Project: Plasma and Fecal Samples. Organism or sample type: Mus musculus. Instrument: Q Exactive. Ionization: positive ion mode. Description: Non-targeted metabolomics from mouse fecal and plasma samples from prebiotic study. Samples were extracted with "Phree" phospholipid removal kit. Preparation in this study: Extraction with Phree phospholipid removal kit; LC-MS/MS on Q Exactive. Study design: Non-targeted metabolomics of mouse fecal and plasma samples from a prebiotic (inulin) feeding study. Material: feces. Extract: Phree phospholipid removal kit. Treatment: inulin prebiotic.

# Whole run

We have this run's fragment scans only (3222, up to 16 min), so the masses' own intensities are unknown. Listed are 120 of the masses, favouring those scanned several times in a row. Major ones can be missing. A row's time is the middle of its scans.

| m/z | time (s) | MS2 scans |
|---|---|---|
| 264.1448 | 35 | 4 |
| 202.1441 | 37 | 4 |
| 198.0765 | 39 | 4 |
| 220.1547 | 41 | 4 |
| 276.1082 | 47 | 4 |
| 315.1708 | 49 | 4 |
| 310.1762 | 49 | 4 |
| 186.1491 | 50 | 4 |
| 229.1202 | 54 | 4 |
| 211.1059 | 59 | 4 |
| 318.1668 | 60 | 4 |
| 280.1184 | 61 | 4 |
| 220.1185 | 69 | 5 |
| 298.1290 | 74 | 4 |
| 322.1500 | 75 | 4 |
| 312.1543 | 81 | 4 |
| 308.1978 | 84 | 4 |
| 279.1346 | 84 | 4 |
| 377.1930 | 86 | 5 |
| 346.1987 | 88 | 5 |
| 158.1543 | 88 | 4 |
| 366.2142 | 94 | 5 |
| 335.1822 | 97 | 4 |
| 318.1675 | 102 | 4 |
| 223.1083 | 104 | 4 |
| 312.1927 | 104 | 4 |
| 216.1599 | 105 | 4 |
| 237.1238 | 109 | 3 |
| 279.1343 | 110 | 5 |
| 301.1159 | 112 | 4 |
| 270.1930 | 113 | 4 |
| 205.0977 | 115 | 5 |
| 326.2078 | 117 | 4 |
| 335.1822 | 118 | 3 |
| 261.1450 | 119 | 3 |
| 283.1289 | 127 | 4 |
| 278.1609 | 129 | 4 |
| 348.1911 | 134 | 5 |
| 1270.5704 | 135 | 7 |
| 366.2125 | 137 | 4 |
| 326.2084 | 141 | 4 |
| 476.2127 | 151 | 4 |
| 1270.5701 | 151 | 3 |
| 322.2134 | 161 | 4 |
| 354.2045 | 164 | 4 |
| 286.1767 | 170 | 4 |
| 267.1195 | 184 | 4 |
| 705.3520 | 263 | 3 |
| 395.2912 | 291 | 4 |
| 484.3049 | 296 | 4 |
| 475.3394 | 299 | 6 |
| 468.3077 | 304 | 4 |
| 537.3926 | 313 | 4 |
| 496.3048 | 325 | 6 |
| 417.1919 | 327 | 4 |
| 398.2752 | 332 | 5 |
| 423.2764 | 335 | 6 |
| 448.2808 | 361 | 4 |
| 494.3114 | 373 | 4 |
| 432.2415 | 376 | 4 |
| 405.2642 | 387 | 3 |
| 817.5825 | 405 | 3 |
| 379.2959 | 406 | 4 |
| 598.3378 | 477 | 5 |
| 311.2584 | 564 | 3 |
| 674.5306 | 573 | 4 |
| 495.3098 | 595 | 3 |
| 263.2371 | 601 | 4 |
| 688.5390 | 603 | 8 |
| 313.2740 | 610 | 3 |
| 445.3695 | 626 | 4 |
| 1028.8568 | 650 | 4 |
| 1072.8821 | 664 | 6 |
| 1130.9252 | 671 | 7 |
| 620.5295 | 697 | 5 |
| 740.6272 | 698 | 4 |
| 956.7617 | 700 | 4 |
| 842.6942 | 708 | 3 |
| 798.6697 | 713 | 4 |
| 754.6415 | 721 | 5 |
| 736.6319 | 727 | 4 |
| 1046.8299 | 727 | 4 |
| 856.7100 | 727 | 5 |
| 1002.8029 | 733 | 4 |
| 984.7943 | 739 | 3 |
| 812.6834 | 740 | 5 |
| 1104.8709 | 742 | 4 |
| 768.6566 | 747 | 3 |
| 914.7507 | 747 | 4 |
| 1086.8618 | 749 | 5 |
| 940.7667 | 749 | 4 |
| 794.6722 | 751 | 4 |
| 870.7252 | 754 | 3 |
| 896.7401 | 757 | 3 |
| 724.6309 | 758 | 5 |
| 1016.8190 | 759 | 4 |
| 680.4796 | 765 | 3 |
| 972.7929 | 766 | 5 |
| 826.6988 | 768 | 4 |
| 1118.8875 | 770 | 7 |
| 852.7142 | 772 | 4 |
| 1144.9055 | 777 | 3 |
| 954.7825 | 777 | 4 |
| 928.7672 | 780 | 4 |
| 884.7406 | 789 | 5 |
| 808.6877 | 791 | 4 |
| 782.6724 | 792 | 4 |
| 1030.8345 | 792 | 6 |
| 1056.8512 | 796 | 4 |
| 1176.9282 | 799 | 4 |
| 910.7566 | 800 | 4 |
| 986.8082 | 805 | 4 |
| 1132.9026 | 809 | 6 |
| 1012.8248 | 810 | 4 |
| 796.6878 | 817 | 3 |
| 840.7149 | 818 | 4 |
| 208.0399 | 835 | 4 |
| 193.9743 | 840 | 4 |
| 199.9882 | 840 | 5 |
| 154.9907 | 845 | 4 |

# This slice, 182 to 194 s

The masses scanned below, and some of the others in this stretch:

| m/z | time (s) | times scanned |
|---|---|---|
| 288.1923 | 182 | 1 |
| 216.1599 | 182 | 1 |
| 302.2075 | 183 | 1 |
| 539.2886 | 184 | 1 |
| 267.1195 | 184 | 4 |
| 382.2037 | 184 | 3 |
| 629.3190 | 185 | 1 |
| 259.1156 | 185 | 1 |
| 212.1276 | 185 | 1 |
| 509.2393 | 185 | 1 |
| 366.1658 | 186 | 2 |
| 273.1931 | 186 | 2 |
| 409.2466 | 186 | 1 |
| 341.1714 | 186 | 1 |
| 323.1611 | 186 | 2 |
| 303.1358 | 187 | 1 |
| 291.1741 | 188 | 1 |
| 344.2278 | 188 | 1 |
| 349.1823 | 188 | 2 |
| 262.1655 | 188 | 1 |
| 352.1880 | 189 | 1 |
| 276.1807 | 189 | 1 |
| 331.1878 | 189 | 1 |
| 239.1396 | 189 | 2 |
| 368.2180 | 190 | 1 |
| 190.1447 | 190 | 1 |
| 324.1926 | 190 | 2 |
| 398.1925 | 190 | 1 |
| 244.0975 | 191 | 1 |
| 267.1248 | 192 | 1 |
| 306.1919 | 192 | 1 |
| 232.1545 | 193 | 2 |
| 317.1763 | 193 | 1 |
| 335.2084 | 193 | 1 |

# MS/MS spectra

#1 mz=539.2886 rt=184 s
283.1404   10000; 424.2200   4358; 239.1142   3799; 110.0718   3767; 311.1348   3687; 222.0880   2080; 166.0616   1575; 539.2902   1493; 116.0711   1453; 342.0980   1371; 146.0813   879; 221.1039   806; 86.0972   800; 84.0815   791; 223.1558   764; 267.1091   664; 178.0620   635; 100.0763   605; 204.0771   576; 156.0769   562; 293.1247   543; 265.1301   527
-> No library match. No formula scored well. By mass alone: 156.0769 C6H10N3O2+, 146.0813 C6H12NO3+, 116.0711 C5H10NO2+, 100.0763 C5H10NO+, 86.0972 C5H12N+, 84.0815 C5H10N+.

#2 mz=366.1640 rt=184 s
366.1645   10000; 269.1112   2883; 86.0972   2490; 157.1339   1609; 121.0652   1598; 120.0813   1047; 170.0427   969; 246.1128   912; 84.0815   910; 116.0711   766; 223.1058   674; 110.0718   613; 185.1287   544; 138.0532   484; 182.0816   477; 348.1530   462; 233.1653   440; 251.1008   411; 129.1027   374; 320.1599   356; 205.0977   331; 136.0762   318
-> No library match. Tentative formulas, best first: C15H25N3NaO6+, score 0.14. Losses from the precursor: H2O to 348.1530, CH2O2 to 320.1599. By mass alone: 157.1339 C8H17N2O+, 136.0762 C8H10NO+, 129.1027 C6H13N2O+, 121.0652 C8H9O+, 120.0813 C8H10N+, 116.0711 C5H10NO2+, 86.0972 C5H12N+, 84.0815 C5H10N+. Commonly read as 120.0813 (phenylalanine immonium), 86.0972 (leucine or isoleucine immonium), 84.0815 (lysine or pipecolate immonium), though other structures fit.

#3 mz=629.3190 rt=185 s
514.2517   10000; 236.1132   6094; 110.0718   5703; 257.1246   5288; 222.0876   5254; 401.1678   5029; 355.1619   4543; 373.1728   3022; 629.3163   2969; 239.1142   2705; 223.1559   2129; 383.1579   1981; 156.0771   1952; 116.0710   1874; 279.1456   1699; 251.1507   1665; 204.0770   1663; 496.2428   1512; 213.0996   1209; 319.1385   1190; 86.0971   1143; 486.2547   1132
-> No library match. No formula scored well. By mass alone: 156.0771 C6H10N3O2+, 116.0710 C5H10NO2+, 86.0971 C5H12N+.

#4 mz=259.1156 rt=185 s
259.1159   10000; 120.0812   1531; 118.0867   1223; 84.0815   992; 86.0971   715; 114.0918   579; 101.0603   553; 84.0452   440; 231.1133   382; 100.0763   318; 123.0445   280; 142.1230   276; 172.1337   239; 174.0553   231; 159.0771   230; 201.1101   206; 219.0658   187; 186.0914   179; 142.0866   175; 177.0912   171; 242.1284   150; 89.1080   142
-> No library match. No formula scored well. By mass alone: 142.0866 C7H12NO2+, 120.0812 C8H10N+, 118.0867 C5H12NO2+, 114.0918 C6H12NO+, 101.0603 C5H9O2+, 100.0763 C5H10NO+, 89.1080 C4H13N2+, 86.0971 C5H12N+, 84.0815 C5H10N+, 84.0452 C4H6NO+. Commonly read as 120.0812 (phenylalanine immonium), 86.0971 (leucine or isoleucine immonium), 84.0815 (lysine or pipecolate immonium), though other structures fit.

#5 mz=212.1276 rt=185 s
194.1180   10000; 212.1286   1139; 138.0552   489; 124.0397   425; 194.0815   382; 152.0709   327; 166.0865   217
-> C11H18NO3+; most likely C11H17NO3 as [M+H]+. No structure assigned. (p = 0.96).
Chance of each structure for C11H17NO3 [M+H]+:
- isoproterenol, CC(C)NCC(O)c1ccc(O)c(O)c1: 16%
- other: 84%
Assigned peaks:
- m/z 124.0397 C6H6NO2+
- m/z 138.0552 C7H8NO2+
- m/z 194.1180 C11H16NO2+
- m/z 212.1286 C11H18NO3+ precursor

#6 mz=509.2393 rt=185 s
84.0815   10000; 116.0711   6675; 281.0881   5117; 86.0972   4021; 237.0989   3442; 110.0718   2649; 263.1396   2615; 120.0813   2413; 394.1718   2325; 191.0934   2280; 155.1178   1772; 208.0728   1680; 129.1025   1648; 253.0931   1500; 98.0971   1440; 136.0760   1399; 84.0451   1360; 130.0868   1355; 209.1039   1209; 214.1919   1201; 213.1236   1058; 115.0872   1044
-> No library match. No formula scored well. By mass alone: 136.0760 C8H10NO+, 130.0868 C6H12NO2+, 129.1025 C6H13N2O+, 120.0813 C8H10N+, 116.0711 C5H10NO2+, 115.0872 C5H11N2O+, 98.0971 C6H12N+, 86.0972 C5H12N+, 84.0815 C5H10N+, 84.0451 C4H6NO+. Commonly read as 120.0813 (phenylalanine immonium), 86.0972 (leucine or isoleucine immonium), 84.0815 (lysine or pipecolate immonium), though other structures fit.

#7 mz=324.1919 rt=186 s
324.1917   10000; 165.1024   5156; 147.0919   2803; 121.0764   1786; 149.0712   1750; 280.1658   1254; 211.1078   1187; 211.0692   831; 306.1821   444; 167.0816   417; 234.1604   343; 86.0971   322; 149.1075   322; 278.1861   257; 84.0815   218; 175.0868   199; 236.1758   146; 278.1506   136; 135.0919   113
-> C16H26N3O4+; most likely C16H25N3O4 as [M+H]+. No structure assigned. (p = 0.80). Class: Carboxylic acids and derivatives.
Assigned peaks:
- m/z 84.0815 C5H10N+
- m/z 86.0971 C5H12N+
- m/z 121.0764 C7H9N2+
- m/z 147.0919 C9H11N2+
- m/z 149.0712 C8H9N2O+
- m/z 149.1075 C9H13N2+
- m/z 165.1024 C9H13N2O+
- m/z 167.0816 C8H11N2O2+
- m/z 211.1078 C10H15N2O3+
- m/z 234.1604 C13H20N3O+
- m/z 278.1861 C15H24N3O2+
- m/z 280.1658 C14H22N3O3+
- m/z 306.1821 C16H24N3O3+
- m/z 324.1917 C16H26N3O4+ precursor

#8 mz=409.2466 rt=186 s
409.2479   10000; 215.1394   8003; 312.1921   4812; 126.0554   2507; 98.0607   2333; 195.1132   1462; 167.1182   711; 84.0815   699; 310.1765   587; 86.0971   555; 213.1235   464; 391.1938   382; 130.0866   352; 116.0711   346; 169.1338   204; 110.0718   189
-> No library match. No formula scored well. By mass alone: 126.0554 C6H8NO2+, 98.0607 C5H8NO+, 86.0971 C5H12N+, 84.0815 C5H10N+.

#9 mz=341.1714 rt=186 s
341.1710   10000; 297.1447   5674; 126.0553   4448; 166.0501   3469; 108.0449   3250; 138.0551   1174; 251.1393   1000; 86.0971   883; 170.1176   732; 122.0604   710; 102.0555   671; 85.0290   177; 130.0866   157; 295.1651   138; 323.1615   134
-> Best ion formula, uncertain: C16H25N2O6+. Possibly formed in the source. (p = 0.84).
Assigned peaks:
- m/z 86.0971 C5H12N+
- m/z 102.0555 C4H8NO2+
- m/z 108.0449 C6H6NO+
- m/z 122.0604 C7H8NO+
- m/z 126.0553 C6H8NO2+
- m/z 138.0551 C7H8NO2+
- m/z 166.0501 C8H8NO3+
- m/z 170.1176 C9H16NO2+
- m/z 251.1393 C13H19N2O3+
- m/z 297.1447 C14H21N2O5+
- m/z 341.1710 C16H25N2O6+ precursor

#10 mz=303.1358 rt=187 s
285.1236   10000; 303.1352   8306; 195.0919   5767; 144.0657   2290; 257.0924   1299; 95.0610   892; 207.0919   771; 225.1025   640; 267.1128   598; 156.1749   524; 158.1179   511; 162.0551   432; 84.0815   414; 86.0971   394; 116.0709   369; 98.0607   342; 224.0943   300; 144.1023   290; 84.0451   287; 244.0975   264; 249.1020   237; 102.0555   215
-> [M+H]+ of C16H18N2O4; best candidate, uncertain: Aspergillspin B, OCC(O)C(O)CC(O)c1nccc2c1[nH]c1ccccc12. (p = 0.50).
Chance of each structure for C16H18N2O4 [M+H]+:
- Aspergillspin B, OCC(O)C(O)CC(O)c1nccc2c1[nH]c1ccccc12: 50%
- other: 50%
Assigned peaks:
- m/z 84.0815 C5H10N+
- m/z 95.0610 C5H7N2+
- m/z 144.0657 C6H10NO3+
- m/z 162.0551 C9H8NO2+
- m/z 195.0919 C13H11N2+
- m/z 207.0919 C14H11N2+
- m/z 225.1025 C14H13N2O+
- m/z 257.0924 C14H13N2O3+
- m/z 267.1128 C16H15N2O2+
- m/z 285.1236 C16H17N2O3+
- m/z 303.1352 C16H19N2O4+ precursor

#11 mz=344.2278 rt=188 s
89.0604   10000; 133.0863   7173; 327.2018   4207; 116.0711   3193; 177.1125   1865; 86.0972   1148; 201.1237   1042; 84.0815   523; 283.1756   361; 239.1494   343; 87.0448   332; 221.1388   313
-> The ion is C14H34NO8+. (p = 1.00).
Assigned peaks:
- m/z 89.0604 C4H9O2+
- m/z 133.0863 C6H13O3+
- m/z 177.1125 C8H17O4+
- m/z 327.2018 C14H31O8+

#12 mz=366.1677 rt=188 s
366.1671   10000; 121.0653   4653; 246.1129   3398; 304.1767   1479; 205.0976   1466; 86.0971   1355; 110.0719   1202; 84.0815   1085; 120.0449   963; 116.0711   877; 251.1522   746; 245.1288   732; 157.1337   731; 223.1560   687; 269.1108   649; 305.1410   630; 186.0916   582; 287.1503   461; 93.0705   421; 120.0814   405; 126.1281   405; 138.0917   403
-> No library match. No formula scored well. By mass alone: 138.0917 C8H12NO+, 126.1281 C8H16N+, 121.0653 C8H9O+, 120.0814 C8H10N+, 116.0711 C5H10NO2+, 93.0705 C7H9+, 86.0971 C5H12N+, 84.0815 C5H10N+. Commonly read as 86.0971 (leucine or isoleucine immonium), 84.0815 (lysine or pipecolate immonium), though other structures fit.

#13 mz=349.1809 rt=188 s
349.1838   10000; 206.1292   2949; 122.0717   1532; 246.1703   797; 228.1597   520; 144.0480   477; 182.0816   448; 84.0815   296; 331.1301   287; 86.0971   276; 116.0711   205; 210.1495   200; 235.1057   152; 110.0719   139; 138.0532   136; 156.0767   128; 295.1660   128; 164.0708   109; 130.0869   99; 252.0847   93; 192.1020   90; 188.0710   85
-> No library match. No formula scored well. By mass alone: 116.0711 C5H10NO2+, 86.0971 C5H12N+, 84.0815 C5H10N+.

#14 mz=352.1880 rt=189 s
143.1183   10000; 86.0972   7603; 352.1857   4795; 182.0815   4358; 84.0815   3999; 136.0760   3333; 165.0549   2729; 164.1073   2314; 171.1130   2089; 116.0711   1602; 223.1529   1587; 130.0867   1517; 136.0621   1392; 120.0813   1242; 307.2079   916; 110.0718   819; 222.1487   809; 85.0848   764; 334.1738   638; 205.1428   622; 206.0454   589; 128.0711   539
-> C17H26N3O5+; most likely C17H25N3O5 as [M+H]+. No structure assigned. (p = 0.95).
Assigned peaks:
- m/z 84.0815 C5H10N+
- m/z 86.0972 C5H12N+
- m/z 110.0718 C5H8N3+
- m/z 116.0711 C5H10NO2+
- m/z 120.0813 C8H10N+
- m/z 128.0711 C6H10NO2+
- m/z 130.0867 C6H12NO2+
- m/z 136.0760 C8H10NO+
- m/z 143.1183 C7H15N2O+
- m/z 164.1073 C10H14NO+
- m/z 165.0549 C9H9O3+
- m/z 171.1130 C8H15N2O2+
- m/z 182.0815 C9H12NO3+
- m/z 206.0454 C10H8NO4+
- m/z 222.1487 C13H20NO2+
- m/z 352.1857 C17H26N3O5+ precursor

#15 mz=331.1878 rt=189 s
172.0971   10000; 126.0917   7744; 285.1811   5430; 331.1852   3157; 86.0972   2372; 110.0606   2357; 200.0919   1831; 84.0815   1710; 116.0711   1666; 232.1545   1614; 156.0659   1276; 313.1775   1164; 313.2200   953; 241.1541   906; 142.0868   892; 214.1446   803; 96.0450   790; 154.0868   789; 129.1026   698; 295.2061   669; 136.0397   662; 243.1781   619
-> Best ion formula, uncertain: C15H27N2O6+. (p = 0.53).
Assigned peaks:
- m/z 84.0815 C5H10N+
- m/z 86.0972 C5H12N+
- m/z 96.0450 C5H6NO+
- m/z 110.0606 C6H8NO+
- m/z 116.0711 C5H10NO2+
- m/z 126.0917 C7H12NO+
- m/z 129.1026 C6H13N2O+
- m/z 136.0397 C7H6NO2+
- m/z 142.0868 C7H12NO2+
- m/z 154.0868 C8H12NO2+
- m/z 156.0659 C7H10NO3+
- m/z 172.0971 C8H14NO3+
- m/z 200.0919 C9H14NO4+
- m/z 214.1446 C11H20NO3+
- m/z 232.1545 C11H22NO4+
- m/z 241.1541 C12H21N2O3+
- m/z 285.1811 C14H25N2O4+
- m/z 313.1775 C15H25N2O5+
- m/z 331.1852 C15H27N2O6+ precursor

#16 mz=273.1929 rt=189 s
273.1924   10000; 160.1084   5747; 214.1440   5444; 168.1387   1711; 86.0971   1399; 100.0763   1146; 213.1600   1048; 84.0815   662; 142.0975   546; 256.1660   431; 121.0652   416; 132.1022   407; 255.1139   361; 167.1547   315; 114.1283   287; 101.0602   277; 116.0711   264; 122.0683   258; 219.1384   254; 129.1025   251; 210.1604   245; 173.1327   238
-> C12H25N4O3+; most likely C12H24N4O3 as [M+H]+. No structure assigned. (p = 0.94). Class: Carboxylic acids and derivatives.
Chance of each structure for C12H24N4O3 [M+H]+:
- CCC(C)C(NC(=O)CCCCNC(=N)N)C(=O)O (in silico): 18%
- CC(C)CC(NC(=O)CCCCNC(=N)N)C(=O)O (in silico): 4%
- other: 78%
Assigned peaks:
- m/z 84.0815 C5H10N+
- m/z 86.0971 C5H12N+
- m/z 100.0763 C5H10NO+
- m/z 101.0602 C5H9O2+
- m/z 114.1283 C7H16N+
- m/z 116.0711 C5H10NO2+
- m/z 121.0652 C8H9O+
- m/z 129.1025 C6H13N2O+
- m/z 132.1022 C6H14NO2+
- m/z 142.0975 C6H12N3O+
- m/z 160.1084 C6H14N3O2+
- m/z 167.1547 C10H19N2+
- m/z 168.1387 C10H18NO+
- m/z 210.1604 C11H20N3O+
- m/z 213.1600 C11H21N2O2+
- m/z 214.1440 C11H20NO3+
- m/z 256.1660 C12H22N3O3+
- m/z 273.1924 C12H25N4O3+ precursor

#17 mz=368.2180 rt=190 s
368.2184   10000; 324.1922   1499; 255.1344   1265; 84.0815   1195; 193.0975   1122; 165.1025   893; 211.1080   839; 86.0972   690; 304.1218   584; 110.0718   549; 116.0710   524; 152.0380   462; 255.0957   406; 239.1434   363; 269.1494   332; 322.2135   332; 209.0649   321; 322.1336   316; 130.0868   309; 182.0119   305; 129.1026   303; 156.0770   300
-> Best ion formula, uncertain: C18H30N3O5+. (p = 0.72).
Assigned peaks:
- m/z 84.0815 C5H10N+
- m/z 86.0972 C5H12N+
- m/z 110.0718 C5H8N3+
- m/z 116.0710 C5H10NO2+
- m/z 129.1026 C6H13N2O+
- m/z 130.0868 C6H12NO2+
- m/z 156.0770 C6H10N3O2+
- m/z 165.1025 C9H13N2O+
- m/z 193.0975 C10H13N2O2+
- m/z 211.1080 C10H15N2O3+
- m/z 239.1434 C17H19O+
- m/z 255.1344 C12H19N2O4+
- m/z 269.1494 C13H21N2O4+
- m/z 322.2135 C17H28N3O3+
- m/z 324.1922 C16H26N3O4+
- m/z 368.2184 C18H30N3O5+ precursor

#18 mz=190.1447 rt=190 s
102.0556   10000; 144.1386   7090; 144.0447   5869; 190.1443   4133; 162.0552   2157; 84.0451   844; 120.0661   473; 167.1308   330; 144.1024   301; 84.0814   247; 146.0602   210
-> C9H20NO3+; most likely C9H19NO3 as [M+H]+. No structure assigned. (p = 0.97). Class: Carboxylic acids and derivatives.
Assigned peaks:
- m/z 84.0451 C4H6NO+
- m/z 102.0556 C4H8NO2+
- m/z 120.0661 C4H10NO3+
- m/z 144.1386 C8H18NO+
- m/z 190.1443 C9H20NO3+ precursor

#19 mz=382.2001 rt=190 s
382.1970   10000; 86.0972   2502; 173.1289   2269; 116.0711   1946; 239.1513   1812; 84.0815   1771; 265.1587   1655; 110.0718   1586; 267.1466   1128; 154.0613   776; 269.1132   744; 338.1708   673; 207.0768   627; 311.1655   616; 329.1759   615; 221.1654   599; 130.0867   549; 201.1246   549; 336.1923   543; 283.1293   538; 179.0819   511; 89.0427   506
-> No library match. No formula scored well. By mass alone: 173.1289 C8H17N2O2+, 154.0613 C6H8N3O2+, 130.0867 C6H12NO2+, 116.0711 C5H10NO2+, 86.0972 C5H12N+, 84.0815 C5H10N+. Commonly read as 86.0972 (leucine or isoleucine immonium), 84.0815 (lysine or pipecolate immonium), though other structures fit.

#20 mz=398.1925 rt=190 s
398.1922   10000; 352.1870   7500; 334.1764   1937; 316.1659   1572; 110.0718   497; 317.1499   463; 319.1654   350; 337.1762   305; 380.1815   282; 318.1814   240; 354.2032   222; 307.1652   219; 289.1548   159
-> Best ion formula, uncertain: C18H28N3O7+. (p = 0.64).
Assigned peaks:
- m/z 110.0718 C5H8N3+
- m/z 316.1659 C17H22N3O3+
- m/z 317.1499 C17H21N2O4+
- m/z 319.1654 C17H23N2O4+
- m/z 334.1764 C17H24N3O4+
- m/z 337.1762 C17H25N2O5+
- m/z 352.1870 C17H26N3O5+
- m/z 398.1922 C18H28N3O7+ precursor

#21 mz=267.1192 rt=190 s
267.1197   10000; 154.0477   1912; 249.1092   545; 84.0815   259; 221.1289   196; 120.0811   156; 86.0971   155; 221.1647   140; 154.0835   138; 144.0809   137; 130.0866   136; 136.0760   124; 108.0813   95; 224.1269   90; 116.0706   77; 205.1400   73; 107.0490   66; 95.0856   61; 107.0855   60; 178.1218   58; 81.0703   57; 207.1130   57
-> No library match. No formula scored well. Losses from the precursor: H2O to 249.1092. By mass alone: 130.0866 C6H12NO2+.

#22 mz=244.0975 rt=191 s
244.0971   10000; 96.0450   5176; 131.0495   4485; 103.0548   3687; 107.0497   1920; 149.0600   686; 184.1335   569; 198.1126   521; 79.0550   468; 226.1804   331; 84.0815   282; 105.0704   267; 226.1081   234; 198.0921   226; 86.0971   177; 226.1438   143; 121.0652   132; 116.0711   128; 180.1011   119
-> The ion is C14H14NO3+. (p = 0.94).
Assigned peaks:
- m/z 79.0550 C6H7+
- m/z 96.0450 C5H6NO+
- m/z 103.0548 C8H7+
- m/z 105.0704 C8H9+
- m/z 107.0497 C7H7O+
- m/z 131.0495 C9H7O+
- m/z 149.0600 C9H9O2+
- m/z 198.0921 C13H12NO+
- m/z 244.0971 C14H14NO3+ precursor

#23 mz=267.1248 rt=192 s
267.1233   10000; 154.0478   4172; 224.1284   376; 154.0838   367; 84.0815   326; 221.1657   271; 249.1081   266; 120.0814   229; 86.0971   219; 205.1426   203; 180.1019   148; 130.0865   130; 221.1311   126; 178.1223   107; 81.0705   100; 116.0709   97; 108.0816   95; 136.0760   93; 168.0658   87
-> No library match. No formula scored well. By mass alone: 120.0814 C8H10N+, 86.0971 C5H12N+, 84.0815 C5H10N+.

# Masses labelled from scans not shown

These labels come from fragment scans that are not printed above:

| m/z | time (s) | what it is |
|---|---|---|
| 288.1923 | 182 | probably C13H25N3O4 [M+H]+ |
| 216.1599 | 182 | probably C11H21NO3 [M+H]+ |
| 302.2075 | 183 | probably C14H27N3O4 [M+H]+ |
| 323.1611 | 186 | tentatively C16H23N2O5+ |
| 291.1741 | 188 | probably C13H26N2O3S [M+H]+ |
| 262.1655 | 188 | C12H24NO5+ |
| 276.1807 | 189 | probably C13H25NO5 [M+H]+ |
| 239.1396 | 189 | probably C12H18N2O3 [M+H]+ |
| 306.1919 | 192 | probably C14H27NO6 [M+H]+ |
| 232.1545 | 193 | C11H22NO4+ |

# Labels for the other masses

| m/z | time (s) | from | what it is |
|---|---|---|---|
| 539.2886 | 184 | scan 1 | unassigned |
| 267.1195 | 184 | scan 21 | unassigned |
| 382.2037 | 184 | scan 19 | unassigned |
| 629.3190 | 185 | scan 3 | unassigned |
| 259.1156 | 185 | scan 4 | unassigned |
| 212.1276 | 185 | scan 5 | probably C11H17NO3 [M+H]+ |
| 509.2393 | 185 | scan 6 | unassigned |
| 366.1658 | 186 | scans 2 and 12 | unassigned |
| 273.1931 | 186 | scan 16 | probably C12H24N4O3 [M+H]+ |
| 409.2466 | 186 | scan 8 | unassigned |
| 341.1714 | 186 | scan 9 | tentatively C16H25N2O6+ |
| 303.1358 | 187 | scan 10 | tentatively Aspergillspin B, C16H18N2O4 [M+H]+ |
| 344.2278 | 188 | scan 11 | C14H34NO8+ |
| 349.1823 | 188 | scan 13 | unassigned |
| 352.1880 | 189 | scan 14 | probably C17H25N3O5 [M+H]+ |
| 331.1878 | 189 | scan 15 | tentatively C15H27N2O6+ |
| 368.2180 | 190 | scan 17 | tentatively C18H30N3O5+ |
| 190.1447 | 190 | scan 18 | probably C9H19NO3 [M+H]+ |
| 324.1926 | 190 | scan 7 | probably C16H25N3O4 [M+H]+ |
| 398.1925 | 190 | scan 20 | tentatively C18H28N3O7+ |
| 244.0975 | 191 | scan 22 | C14H14NO3+ |
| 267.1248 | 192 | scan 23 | unassigned |
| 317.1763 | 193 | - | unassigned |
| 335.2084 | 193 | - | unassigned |